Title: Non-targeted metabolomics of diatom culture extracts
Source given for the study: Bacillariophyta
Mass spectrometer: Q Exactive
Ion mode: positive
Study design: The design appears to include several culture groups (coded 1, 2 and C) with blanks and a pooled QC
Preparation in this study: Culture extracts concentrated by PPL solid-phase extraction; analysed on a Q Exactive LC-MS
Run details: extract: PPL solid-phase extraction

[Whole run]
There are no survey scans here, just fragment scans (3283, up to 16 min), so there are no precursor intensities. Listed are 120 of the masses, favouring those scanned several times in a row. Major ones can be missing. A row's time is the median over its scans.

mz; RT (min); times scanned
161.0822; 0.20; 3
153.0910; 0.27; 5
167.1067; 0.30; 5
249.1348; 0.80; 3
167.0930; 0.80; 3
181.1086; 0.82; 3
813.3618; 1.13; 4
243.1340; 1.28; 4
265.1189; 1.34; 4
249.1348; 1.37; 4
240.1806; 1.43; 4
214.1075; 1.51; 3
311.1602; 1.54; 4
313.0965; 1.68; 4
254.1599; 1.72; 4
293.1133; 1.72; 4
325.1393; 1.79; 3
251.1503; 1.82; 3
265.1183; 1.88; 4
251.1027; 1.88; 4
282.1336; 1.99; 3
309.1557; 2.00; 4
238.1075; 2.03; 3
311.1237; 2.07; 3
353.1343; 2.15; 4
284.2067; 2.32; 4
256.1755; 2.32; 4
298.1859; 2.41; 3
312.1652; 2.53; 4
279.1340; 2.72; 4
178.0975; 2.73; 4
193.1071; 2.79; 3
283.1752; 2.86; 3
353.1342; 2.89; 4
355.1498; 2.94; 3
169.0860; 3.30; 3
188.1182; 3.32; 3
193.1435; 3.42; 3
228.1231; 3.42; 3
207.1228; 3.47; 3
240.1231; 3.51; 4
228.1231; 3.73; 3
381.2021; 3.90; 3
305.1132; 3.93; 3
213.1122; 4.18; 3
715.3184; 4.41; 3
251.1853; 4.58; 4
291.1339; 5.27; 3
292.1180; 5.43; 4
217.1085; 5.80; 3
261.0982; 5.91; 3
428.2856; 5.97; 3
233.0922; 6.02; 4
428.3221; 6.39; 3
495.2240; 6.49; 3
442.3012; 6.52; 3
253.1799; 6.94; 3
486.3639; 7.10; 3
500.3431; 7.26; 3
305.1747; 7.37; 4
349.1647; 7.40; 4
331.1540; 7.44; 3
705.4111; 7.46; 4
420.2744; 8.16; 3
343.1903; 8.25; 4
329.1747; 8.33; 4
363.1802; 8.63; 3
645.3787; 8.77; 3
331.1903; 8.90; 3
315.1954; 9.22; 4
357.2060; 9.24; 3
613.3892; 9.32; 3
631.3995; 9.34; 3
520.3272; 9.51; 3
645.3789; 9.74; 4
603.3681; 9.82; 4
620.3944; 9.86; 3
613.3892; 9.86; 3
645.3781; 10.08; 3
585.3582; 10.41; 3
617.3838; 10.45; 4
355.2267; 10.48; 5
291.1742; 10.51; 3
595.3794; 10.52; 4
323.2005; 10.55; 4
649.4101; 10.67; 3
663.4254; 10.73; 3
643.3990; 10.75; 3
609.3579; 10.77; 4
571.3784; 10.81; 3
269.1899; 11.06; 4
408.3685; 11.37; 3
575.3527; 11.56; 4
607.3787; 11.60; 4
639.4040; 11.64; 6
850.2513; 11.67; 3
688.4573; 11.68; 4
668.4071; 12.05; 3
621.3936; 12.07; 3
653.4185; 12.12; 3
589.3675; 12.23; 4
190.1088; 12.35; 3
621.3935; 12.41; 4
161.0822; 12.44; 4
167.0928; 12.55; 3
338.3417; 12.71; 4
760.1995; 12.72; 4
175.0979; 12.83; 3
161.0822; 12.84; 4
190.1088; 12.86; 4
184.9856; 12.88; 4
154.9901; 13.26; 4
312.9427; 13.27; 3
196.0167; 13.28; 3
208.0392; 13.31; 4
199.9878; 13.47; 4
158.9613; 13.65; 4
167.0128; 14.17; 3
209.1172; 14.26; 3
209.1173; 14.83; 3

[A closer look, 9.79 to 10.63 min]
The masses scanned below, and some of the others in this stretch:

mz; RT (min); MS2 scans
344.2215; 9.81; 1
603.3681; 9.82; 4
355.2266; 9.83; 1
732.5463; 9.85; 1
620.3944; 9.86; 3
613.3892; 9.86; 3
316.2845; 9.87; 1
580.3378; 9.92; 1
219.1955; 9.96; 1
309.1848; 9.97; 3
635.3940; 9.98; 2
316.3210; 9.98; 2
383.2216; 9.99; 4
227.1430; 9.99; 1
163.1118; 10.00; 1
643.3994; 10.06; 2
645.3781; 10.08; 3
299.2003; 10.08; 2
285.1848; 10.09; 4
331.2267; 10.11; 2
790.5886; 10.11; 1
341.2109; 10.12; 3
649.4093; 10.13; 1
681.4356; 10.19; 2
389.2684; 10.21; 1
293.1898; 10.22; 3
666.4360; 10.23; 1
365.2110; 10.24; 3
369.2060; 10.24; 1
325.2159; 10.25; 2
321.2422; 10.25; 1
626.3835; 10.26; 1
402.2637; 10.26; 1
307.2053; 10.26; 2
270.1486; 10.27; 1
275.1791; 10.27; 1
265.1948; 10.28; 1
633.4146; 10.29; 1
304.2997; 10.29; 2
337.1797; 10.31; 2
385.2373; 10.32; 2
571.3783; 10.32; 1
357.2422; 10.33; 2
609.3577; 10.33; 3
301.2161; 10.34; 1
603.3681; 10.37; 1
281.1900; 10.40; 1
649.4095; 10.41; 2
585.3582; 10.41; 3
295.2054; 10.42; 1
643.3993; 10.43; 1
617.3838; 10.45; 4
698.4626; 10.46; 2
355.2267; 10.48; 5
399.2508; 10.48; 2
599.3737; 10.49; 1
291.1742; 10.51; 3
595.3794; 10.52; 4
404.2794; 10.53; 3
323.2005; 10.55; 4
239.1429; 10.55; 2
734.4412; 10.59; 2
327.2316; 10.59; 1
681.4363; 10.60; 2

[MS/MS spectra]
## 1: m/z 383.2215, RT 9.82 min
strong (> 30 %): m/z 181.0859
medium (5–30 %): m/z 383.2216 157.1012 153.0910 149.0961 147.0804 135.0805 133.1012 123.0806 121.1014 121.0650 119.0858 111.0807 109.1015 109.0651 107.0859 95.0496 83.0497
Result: Composition C24H31O4+; not identified further. Confidence 1.00.
Peaks:
383.2216 = precursor
181.0859 = C10H13O3+
157.1012 = C12H13+
153.0910 = C9H13O2+
147.0804 = C10H11O+
121.0650 = C8H9O+
119.0858 = C9H11+
111.0807 = C7H11O+
109.1015 = C8H13+
109.0651 = C7H9O+
107.0859 = C8H11+
95.0496 = C6H7O+
83.0497 = C5H7O+

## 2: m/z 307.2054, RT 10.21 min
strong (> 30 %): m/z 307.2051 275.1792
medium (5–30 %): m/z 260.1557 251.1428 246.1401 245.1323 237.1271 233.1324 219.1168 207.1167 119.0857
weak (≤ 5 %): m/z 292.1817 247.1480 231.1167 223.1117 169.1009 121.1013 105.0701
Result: Tentative composition C22H27O+. Confidence 0.75.
Peaks:
307.2051 = precursor
292.1817 = C21H24O+•
275.1792 = C21H23+ loss of CH4O
260.1557 = C20H20+•
251.1428 = C18H19O+ loss of C4H8
247.1480 = C19H19+ loss of C3H8O
246.1401 = C19H18+•
245.1323 = C19H17+
237.1271 = C17H17O+ loss of C5H10
233.1324 = C18H17+ loss of C4H10O
223.1117 = C16H15O+ loss of C6H12
219.1168 = C17H15+ loss of C5H12O
207.1167 = C16H15+ loss of C6H12O
169.1009 = C13H13+ loss of C9H14O
119.0857 = C9H11+ loss of C13H16O
105.0701 = C8H9+

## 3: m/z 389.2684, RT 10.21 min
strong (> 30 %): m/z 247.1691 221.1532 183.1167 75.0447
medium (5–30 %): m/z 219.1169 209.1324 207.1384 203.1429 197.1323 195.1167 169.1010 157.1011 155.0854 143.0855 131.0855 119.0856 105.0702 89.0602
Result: Composition C24H37O4+; not identified further. Confidence 0.95.
Peaks:
247.1691 = C16H23O2+ loss of C8H14O2
221.1532 = C14H21O2+ loss of C10H16O2
209.1324 = C16H17+
207.1384 = C13H19O2+ loss of C11H18O2
203.1429 = C14H19O+ loss of C10H18O3
197.1323 = C15H17+ loss of C9H20O4
195.1167 = C15H15+
183.1167 = C14H15+
169.1010 = C13H13+
157.1011 = C12H13+
155.0854 = C12H11+
143.0855 = C11H11+
131.0855 = C10H11+
119.0856 = C9H11+
105.0702 = C8H9+
75.0447 = C3H7O2+

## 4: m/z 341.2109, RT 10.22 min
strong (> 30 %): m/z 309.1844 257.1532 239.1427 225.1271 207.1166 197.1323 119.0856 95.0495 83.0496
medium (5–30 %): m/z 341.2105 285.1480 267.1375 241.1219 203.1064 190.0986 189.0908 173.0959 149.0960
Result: Composition C22H29O3+; not identified further. Confidence 1.00.
Peaks:
341.2105 = precursor
309.1844 = C21H25O2+ loss of CH4O
285.1480 = C18H21O3+ loss of C4H8
267.1375 = C18H19O2+ loss of C4H10O
257.1532 = C17H21O2+ loss of C5H8O
241.1219 = C16H17O2+ loss of C6H12O
239.1427 = C17H19O+ loss of C5H10O2
225.1271 = C16H17O+ loss of C6H12O2
207.1166 = C16H15+ loss of C6H14O3
203.1064 = C13H15O2+ loss of C9H14O
197.1323 = C15H17+ loss of C7H12O3
190.0986 = C12H14O2+•
189.0908 = C12H13O2+ loss of C10H16O
173.0959 = C12H13O+ loss of C10H16O2
119.0856 = C9H11+
95.0495 = C6H7O+
83.0496 = C5H7O+

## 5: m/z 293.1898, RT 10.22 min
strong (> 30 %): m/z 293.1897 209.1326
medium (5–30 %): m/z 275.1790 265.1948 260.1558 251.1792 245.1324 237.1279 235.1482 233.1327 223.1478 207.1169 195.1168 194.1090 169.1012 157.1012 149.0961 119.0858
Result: Composition C21H25O+; not identified further. Confidence 0.91.
Peaks:
293.1897 = precursor
275.1790 = C21H23+ loss of H2O
265.1948 = C20H25+ loss of CO
260.1558 = C20H20+•
251.1792 = C19H23+ loss of C2H2O
245.1324 = C19H17+
237.1279 = C17H17O+ loss of C4H8
235.1482 = C18H19+ loss of C3H6O
233.1327 = C18H17+ loss of C3H8O
223.1478 = C17H19+ loss of C4H6O
209.1326 = C16H17+ loss of C5H8O
207.1169 = C16H15+ loss of C5H10O
195.1168 = C15H15+ loss of C6H10O
194.1090 = C15H14+•
169.1012 = C13H13+ loss of C8H12O
157.1012 = C12H13+ loss of C9H12O
119.0858 = C9H11+ loss of C12H14O

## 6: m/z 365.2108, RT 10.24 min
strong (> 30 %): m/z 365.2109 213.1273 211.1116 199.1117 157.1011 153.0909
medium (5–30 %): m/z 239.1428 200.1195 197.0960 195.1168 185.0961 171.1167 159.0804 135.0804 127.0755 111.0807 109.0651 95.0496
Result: Composition C24H29O3+; not identified further. Confidence 1.00.
Peaks:
365.2109 = precursor
239.1428 = C17H19O+ loss of C7H10O2
213.1273 = C15H17O+ loss of C9H12O2
211.1116 = C15H15O+ loss of C9H14O2
200.1195 = C14H16O+•
199.1117 = C14H15O+ loss of C10H14O2
197.0960 = C14H13O+ loss of C10H16O2
195.1168 = C15H15+ loss of C9H14O3
185.0961 = C13H13O+ loss of C11H16O2
171.1167 = C13H15+ loss of C11H14O3
159.0804 = C11H11O+
157.1011 = C12H13+
153.0909 = C9H13O2+
127.0755 = C7H11O2+
111.0807 = C7H11O+
109.0651 = C7H9O+
95.0496 = C6H7O+

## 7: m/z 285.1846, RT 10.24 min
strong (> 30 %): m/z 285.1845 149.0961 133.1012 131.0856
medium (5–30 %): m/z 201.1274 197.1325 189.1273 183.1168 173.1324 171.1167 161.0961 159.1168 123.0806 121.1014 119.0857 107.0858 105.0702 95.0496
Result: Composition C19H25O2+; not identified further. Confidence 0.99.
Peaks:
285.1845 = precursor
201.1274 = C14H17O+ loss of C5H8O
197.1325 = C15H17+ loss of C4H8O2
189.1273 = C13H17O+ loss of C6H8O
183.1168 = C14H15+ loss of C5H10O2
173.1324 = C13H17+ loss of C6H8O2
171.1167 = C13H15+ loss of C6H10O2
161.0961 = C11H13O+ loss of C8H12O
159.1168 = C12H15+ loss of C7H10O2
131.0856 = C10H11+ loss of C9H14O2
119.0857 = C9H11+ loss of C10H14O2
107.0858 = C8H11+ loss of C11H14O2
105.0702 = C8H9+ loss of C11H16O2
95.0496 = C6H7O+ loss of C13H18O

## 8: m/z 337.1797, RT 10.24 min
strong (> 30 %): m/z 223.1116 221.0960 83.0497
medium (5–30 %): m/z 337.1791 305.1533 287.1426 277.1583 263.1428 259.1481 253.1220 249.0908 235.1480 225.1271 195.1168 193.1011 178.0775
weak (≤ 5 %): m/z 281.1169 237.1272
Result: Composition C22H25O3+; not identified further. Confidence 0.96.
Peaks:
337.1791 = precursor
305.1533 = C21H21O2+ loss of CH4O
287.1426 = C21H19O+
277.1583 = C20H21O+ loss of C2H4O2
263.1428 = C19H19O+ loss of C3H6O2
259.1481 = C20H19+ loss of C2H6O3
253.1220 = C17H17O2+ loss of C5H8O
249.0908 = C17H13O2+ loss of C5H12O
237.1272 = C17H17O+ loss of C5H8O2
235.1480 = C18H19+ loss of C4H6O3
225.1271 = C16H17O+ loss of C6H8O2
223.1116 = C16H15O+ loss of C6H10O2
221.0960 = C16H13O+ loss of C6H12O2
195.1168 = C15H15+ loss of C7H10O3
193.1011 = C15H13+ loss of C7H12O3
83.0497 = C5H7O+

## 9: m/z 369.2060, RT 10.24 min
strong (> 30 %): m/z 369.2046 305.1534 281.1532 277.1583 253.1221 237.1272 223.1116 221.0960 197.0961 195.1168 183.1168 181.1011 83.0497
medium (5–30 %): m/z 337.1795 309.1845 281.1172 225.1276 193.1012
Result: Composition C23H29O4+; not identified further. Confidence 0.99.
Peaks:
369.2046 = precursor
337.1795 = C22H25O3+ loss of CH4O
309.1845 = C21H25O2+ loss of C2H4O2
305.1534 = C21H21O2+
281.1532 = C19H21O2+ loss of C4H8O2
281.1172 = C18H17O3+ loss of C5H12O
277.1583 = C20H21O+ loss of C3H8O3
253.1221 = C17H17O2+ loss of C6H12O2
237.1272 = C17H17O+ loss of C6H12O3
225.1276 = C16H17O+ loss of C7H12O3
223.1116 = C16H15O+ loss of C7H14O3
221.0960 = C16H13O+ loss of C7H16O3
197.0961 = C14H13O+ loss of C9H16O3
195.1168 = C15H15+ loss of C8H14O4
193.1012 = C15H13+ loss of C8H16O4
183.1168 = C14H15+ loss of C9H14O4
181.1011 = C14H13+ loss of C9H16O4
83.0497 = C5H7O+

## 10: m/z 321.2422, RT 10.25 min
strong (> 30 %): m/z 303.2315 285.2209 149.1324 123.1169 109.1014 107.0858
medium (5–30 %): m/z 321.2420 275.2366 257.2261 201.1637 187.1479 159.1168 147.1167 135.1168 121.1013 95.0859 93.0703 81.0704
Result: Composition C20H33O3+; not identified further. Confidence 1.00. Class: Prenol lipids.
Peaks:
321.2420 = precursor
303.2315 = C20H31O2+ loss of H2O
285.2209 = C20H29O+ loss of 2 H2O
275.2366 = C19H31O+ loss of CH2O2
257.2261 = C19H29+ loss of CH2O2 + H2O
201.1637 = C15H21+ loss of C5H12O3
187.1479 = C14H19+ loss of C6H14O3
159.1168 = C12H15+ loss of C8H18O3
149.1324 = C11H17+ loss of C9H16O3
147.1167 = C11H15+ loss of C9H18O3
135.1168 = C10H15+ loss of C10H18O3
123.1169 = C9H15+ loss of C11H18O3
109.1014 = C8H13+
107.0858 = C8H11+
95.0859 = C7H11+
93.0703 = C7H9+
81.0704 = C6H9+

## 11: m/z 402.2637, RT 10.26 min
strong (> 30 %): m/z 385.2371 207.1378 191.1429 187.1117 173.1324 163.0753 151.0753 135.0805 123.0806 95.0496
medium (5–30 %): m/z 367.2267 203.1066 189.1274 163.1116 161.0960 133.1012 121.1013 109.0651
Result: Composition C24H36NO4+; not identified further. Confidence 1.00.
Peaks:
385.2371 = C24H33O4+ loss of NH3
367.2267 = C24H31O3+ loss of H2O + NH3
207.1378 = C13H19O2+ loss of C11H17NO2
203.1066 = C13H15O2+ loss of C11H21NO2
191.1429 = C13H19O+
189.1274 = C13H17O+
187.1117 = C13H15O+
173.1324 = C13H17+
163.1116 = C11H15O+
163.0753 = C10H11O2+
161.0960 = C11H13O+
151.0753 = C9H11O2+
109.0651 = C7H9O+
95.0496 = C6H7O+

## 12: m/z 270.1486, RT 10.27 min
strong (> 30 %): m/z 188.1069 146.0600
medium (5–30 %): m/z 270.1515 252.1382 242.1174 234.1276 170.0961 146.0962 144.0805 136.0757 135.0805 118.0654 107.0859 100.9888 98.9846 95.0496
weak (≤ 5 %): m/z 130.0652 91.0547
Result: Composition C17H20NO2+; not identified further. Confidence 1.00.
Peaks:
270.1515 = precursor
252.1382 = C17H18NO+ loss of H2O
242.1174 = C15H16NO2+ loss of C2H4
234.1276 = C17H16N+ loss of 2 H2O
188.1069 = C12H14NO+ loss of C5H6O
170.0961 = C12H12N+ loss of C5H8O2
146.0962 = C10H12N+ loss of C7H8O2
146.0600 = C9H8NO+ loss of C8H12O
144.0805 = C10H10N+ loss of C7H10O2
136.0757 = C8H10NO+ loss of C9H10O
130.0652 = C9H8N+ loss of C8H12O2
118.0654 = C8H8N+ loss of C9H12O2
107.0859 = C8H11+ loss of C9H9NO2
95.0496 = C6H7O+ loss of C11H13NO
91.0547 = C7H7+ loss of C10H13NO2

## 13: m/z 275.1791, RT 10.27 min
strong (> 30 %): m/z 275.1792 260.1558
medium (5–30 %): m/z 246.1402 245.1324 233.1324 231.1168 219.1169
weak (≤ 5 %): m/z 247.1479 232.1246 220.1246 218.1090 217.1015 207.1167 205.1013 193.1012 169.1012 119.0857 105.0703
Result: Tentative composition C21H23+. Another ion of the same compound would help confirm this. Confidence 0.83.
Peaks:
275.1792 = precursor
260.1558 = C20H20+•
247.1479 = C19H19+ loss of C2H4
246.1402 = C19H18+•
245.1324 = C19H17+ loss of C2H6
233.1324 = C18H17+ loss of C3H6
232.1246 = C18H16+•
231.1168 = C18H15+ loss of C3H8
219.1169 = C17H15+ loss of C4H8
217.1015 = C17H13+ loss of C4H10
207.1167 = C16H15+ loss of C5H8
205.1013 = C16H13+ loss of C5H10
193.1012 = C15H13+ loss of C6H10
169.1012 = C13H13+ loss of C8H10
119.0857 = C9H11+ loss of C12H12
105.0703 = C8H9+ loss of C13H14

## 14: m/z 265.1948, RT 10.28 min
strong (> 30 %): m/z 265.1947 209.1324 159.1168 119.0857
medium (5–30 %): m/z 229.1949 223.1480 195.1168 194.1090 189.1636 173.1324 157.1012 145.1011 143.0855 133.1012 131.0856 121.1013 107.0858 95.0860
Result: Composition C20H25+; not identified further. Confidence 1.00.
Peaks:
265.1947 = precursor
223.1480 = C17H19+ loss of C3H6
209.1324 = C16H17+ loss of C4H8
195.1168 = C15H15+ loss of C5H10
194.1090 = C15H14+•
189.1636 = C14H21+ loss of C6H4
173.1324 = C13H17+ loss of C7H8
159.1168 = C12H15+ loss of C8H10
157.1012 = C12H13+ loss of C8H12
143.0855 = C11H11+ loss of C9H14
131.0856 = C10H11+ loss of C10H14
119.0857 = C9H11+ loss of C11H14
107.0858 = C8H11+ loss of C12H14
95.0860 = C7H11+ loss of C13H14

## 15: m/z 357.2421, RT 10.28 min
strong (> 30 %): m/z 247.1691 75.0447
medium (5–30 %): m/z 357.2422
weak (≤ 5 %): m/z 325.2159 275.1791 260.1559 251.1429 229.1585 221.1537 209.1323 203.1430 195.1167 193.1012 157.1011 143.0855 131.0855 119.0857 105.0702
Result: Composition C23H33O3+; not identified further. Confidence 0.97.
Peaks:
357.2422 = precursor
247.1691 = C16H23O2+ loss of C7H10O
75.0447 = C3H7O2+

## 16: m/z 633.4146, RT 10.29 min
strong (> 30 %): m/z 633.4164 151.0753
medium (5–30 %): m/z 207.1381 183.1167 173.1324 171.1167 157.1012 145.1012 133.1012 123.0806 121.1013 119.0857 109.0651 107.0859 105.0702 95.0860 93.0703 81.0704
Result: Formula only (level 4): C40H56O6, [M+H]+.
Peaks:
633.4164 = precursor
207.1381 = C13H19O2+
183.1167 = C14H15+
173.1324 = C13H17+
171.1167 = C13H15+
157.1012 = C12H13+
151.0753 = C9H11O2+
119.0857 = C9H11+
109.0651 = C7H9O+
107.0859 = C8H11+
105.0702 = C8H9+
95.0860 = C7H11+
93.0703 = C7H9+
81.0704 = C6H9+

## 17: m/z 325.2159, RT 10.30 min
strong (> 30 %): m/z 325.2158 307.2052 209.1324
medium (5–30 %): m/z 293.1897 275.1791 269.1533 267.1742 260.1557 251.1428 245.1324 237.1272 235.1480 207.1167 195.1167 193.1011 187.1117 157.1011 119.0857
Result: Composition C22H29O2+; not identified further. Confidence 1.00.
Peaks:
325.2158 = precursor
307.2052 = C22H27O+ loss of H2O
293.1897 = C21H25O+ loss of CH4O
275.1791 = C21H23+
269.1533 = C18H21O2+ loss of C4H8
267.1742 = C19H23O+ loss of C3H6O
260.1557 = C20H20+•
251.1428 = C18H19O+ loss of C4H10O
245.1324 = C19H17+
237.1272 = C17H17O+ loss of C5H12O
235.1480 = C18H19+ loss of C4H10O2
209.1324 = C16H17+ loss of C6H12O2
207.1167 = C16H15+ loss of C6H14O2
195.1167 = C15H15+ loss of C7H14O2
193.1011 = C15H13+ loss of C7H16O2
187.1117 = C13H15O+ loss of C9H14O
157.1011 = C12H13+ loss of C10H16O2
119.0857 = C9H11+

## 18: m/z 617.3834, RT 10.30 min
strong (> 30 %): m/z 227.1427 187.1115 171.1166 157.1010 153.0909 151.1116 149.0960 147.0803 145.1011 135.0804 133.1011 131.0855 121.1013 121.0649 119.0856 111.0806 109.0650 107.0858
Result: Level 4: C39H53O6+.
Peaks:
227.1427 = C16H19O+
187.1115 = C13H15O+
171.1166 = C13H15+
157.1010 = C12H13+
153.0909 = C9H13O2+
151.1116 = C10H15O+
147.0803 = C10H11O+
131.0855 = C10H11+
121.0649 = C8H9O+
119.0856 = C9H11+
111.0806 = C7H11O+
109.0650 = C7H9O+
107.0858 = C8H11+

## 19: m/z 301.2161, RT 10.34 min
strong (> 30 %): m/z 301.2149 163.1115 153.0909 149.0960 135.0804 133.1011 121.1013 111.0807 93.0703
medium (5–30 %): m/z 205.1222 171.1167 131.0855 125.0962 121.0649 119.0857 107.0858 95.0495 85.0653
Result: Composition C20H29O2+; not identified further. Confidence 1.00.
Peaks:
301.2149 = precursor
205.1222 = C13H17O2+ loss of C7H12
171.1167 = C13H15+ loss of C7H14O2
163.1115 = C11H15O+ loss of C9H14O
153.0909 = C9H13O2+ loss of C11H16
131.0855 = C10H11+ loss of C10H18O2
125.0962 = C8H13O+ loss of C12H16O
121.0649 = C8H9O+ loss of C12H20O
119.0857 = C9H11+ loss of C11H18O2
111.0807 = C7H11O+ loss of C13H18O
107.0858 = C8H11+ loss of C12H18O2
95.0495 = C6H7O+
93.0703 = C7H9+
85.0653 = C5H9O+

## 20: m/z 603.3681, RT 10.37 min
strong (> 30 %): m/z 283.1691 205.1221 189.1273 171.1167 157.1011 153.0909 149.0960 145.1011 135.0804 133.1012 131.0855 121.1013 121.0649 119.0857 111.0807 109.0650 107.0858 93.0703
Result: Level 4: C38H50O6 | [M+H]+.
Peaks:
283.1691 = C19H23O2+
205.1221 = C13H17O2+
189.1273 = C13H17O+
171.1167 = C13H15+
157.1011 = C12H13+
153.0909 = C9H13O2+
131.0855 = C10H11+
121.0649 = C8H9O+
119.0857 = C9H11+
111.0807 = C7H11O+
109.0650 = C7H9O+
107.0858 = C8H11+
93.0703 = C7H9+

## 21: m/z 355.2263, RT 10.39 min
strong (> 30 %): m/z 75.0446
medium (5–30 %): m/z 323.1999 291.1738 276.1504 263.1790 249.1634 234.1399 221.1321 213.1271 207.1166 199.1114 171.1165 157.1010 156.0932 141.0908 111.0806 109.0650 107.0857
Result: Composition C23H31O3+; not identified further. Confidence 0.97.
Peaks:
323.1999 = C22H27O2+ loss of CH4O
291.1738 = C21H23O+
263.1790 = C20H23+ loss of C3H8O3
249.1634 = C19H21+ loss of C4H10O3
234.1399 = C18H18+•
221.1321 = C17H17+ loss of C6H14O3
213.1271 = C15H17O+ loss of C8H14O2
207.1166 = C16H15+ loss of C7H16O3
199.1114 = C14H15O+ loss of C9H16O2
171.1165 = C13H15+ loss of C10H16O3
157.1010 = C12H13+ loss of C11H18O3
141.0908 = C8H13O2+
111.0806 = C7H11O+
109.0650 = C7H9O+
107.0857 = C8H11+
75.0446 = C3H7O2+

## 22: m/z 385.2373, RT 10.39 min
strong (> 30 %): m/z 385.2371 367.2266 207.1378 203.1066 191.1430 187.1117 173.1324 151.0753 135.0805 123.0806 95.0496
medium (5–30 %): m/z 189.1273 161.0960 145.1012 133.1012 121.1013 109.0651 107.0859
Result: Composition C24H33O4+; not identified further. Confidence 1.00.
Peaks:
385.2371 = precursor
367.2266 = C24H31O3+ loss of H2O
207.1378 = C13H19O2+ loss of C11H14O2
203.1066 = C13H15O2+ loss of C11H18O2
191.1430 = C13H19O+ loss of C11H14O3
189.1273 = C13H17O+ loss of C11H16O3
187.1117 = C13H15O+ loss of C11H18O3
173.1324 = C13H17+
161.0960 = C11H13O+
151.0753 = C9H11O2+
109.0651 = C7H9O+
107.0859 = C8H11+
95.0496 = C6H7O+

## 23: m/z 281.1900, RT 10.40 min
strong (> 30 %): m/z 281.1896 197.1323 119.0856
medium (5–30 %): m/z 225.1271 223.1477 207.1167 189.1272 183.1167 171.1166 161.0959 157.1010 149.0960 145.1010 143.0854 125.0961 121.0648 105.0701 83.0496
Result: Composition C20H25O+; not identified further. Confidence 1.00.
Peaks:
281.1896 = precursor
225.1271 = C16H17O+ loss of C4H8
223.1477 = C17H19+ loss of C3H6O
207.1167 = C16H15+ loss of C4H10O
197.1323 = C15H17+ loss of C5H8O
189.1272 = C13H17O+ loss of C7H8
183.1167 = C14H15+ loss of C6H10O
171.1166 = C13H15+ loss of C7H10O
161.0959 = C11H13O+ loss of C9H12
157.1010 = C12H13+ loss of C8H12O
143.0854 = C11H11+ loss of C9H14O
125.0961 = C8H13O+ loss of C12H12
121.0648 = C8H9O+ loss of C12H16
119.0856 = C9H11+ loss of C11H14O
105.0701 = C8H9+ loss of C12H16O
83.0496 = C5H7O+ loss of C15H18

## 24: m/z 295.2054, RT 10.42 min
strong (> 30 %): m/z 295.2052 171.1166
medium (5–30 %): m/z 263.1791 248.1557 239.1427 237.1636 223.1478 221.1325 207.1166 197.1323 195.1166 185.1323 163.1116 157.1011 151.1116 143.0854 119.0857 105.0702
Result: Composition C21H27O+; not identified further. Confidence 0.96.
Peaks:
295.2052 = precursor
263.1791 = C20H23+ loss of CH4O
248.1557 = C19H20+•
239.1427 = C17H19O+ loss of C4H8
237.1636 = C18H21+ loss of C3H6O
223.1478 = C17H19+ loss of C4H8O
221.1325 = C17H17+ loss of C4H10O
207.1166 = C16H15+ loss of C5H12O
197.1323 = C15H17+ loss of C6H10O
195.1166 = C15H15+ loss of C6H12O
185.1323 = C14H17+ loss of C7H10O
171.1166 = C13H15+ loss of C8H12O
163.1116 = C11H15O+ loss of C10H12
157.1011 = C12H13+ loss of C9H14O
151.1116 = C10H15O+ loss of C11H12
143.0854 = C11H11+ loss of C10H16O
119.0857 = C9H11+ loss of C12H16O
105.0702 = C8H9+ loss of C13H18O

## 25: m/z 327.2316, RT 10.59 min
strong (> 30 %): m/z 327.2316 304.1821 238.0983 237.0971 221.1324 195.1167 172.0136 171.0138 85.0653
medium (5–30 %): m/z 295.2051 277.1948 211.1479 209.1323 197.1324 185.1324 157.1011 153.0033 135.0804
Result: Mass differences fit CH4O to 295.2051. By mass alone: 157.1011 C12H13+, 85.0653 C5H9O+.

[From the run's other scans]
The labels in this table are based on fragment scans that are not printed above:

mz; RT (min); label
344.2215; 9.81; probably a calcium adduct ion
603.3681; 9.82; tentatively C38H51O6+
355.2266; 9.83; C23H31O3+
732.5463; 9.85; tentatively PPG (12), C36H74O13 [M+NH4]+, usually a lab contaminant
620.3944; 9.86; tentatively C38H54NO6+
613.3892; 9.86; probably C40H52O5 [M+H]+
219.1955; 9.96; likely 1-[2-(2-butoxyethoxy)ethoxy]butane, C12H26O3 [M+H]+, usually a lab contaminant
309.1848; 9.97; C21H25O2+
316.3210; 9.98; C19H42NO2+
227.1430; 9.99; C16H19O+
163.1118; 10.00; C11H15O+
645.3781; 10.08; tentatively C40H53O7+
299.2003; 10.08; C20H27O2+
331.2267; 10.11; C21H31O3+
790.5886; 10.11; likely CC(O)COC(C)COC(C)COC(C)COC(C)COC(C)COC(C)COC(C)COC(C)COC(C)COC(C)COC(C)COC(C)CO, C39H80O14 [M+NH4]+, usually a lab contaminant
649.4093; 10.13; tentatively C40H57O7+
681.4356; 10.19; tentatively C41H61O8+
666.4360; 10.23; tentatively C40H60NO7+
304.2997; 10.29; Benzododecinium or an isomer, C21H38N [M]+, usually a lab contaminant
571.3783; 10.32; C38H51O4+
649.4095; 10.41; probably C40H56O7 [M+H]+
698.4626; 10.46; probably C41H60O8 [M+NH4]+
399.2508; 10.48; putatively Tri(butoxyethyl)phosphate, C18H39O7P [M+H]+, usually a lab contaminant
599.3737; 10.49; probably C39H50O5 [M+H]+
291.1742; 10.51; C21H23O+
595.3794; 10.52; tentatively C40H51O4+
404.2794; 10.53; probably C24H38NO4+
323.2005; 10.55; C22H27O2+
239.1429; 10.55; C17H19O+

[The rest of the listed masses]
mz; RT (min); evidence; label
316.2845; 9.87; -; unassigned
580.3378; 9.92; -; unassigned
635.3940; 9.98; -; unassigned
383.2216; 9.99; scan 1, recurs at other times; C24H31O4+ (perhaps background, or a peak's tail)
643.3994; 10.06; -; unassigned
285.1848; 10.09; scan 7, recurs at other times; C19H25O2+ (perhaps background, or a peak's tail)
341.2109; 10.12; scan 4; C22H29O3+
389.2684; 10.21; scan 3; C24H37O4+
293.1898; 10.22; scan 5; C21H25O+
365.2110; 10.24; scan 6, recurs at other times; C24H29O3+ (perhaps background, or a peak's tail)
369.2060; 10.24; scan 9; C23H29O4+
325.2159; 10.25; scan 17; C22H29O2+
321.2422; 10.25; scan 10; C20H33O3+
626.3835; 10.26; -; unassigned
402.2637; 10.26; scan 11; C24H36NO4+
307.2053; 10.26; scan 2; tentatively C22H27O+
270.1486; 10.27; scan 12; C17H20NO2+
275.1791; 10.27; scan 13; tentatively C21H23+
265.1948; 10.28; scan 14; C20H25+
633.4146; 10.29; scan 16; probably C40H56O6 [M+H]+
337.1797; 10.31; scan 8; C22H25O3+
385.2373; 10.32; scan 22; C24H33O4+
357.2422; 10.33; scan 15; C23H33O3+
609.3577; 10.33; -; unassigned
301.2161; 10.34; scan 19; C20H29O2+
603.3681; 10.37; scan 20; probably C38H50O6 [M+H]+
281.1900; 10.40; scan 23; C20H25O+
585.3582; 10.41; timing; probably [M+H-H2O]+ of the molecule that gives 603.3681 (C38H50O6)
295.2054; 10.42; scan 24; C21H27O+
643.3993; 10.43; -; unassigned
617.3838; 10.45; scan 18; C39H53O6+
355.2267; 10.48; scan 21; C23H31O3+
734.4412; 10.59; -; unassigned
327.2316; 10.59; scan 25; unassigned
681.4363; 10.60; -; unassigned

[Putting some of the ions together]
- At 10.37 min, 2 masses probably come from one molecule, C38H50O6: 603.3681 [M+H]+ and 585.3582 [M+H-H2O]+.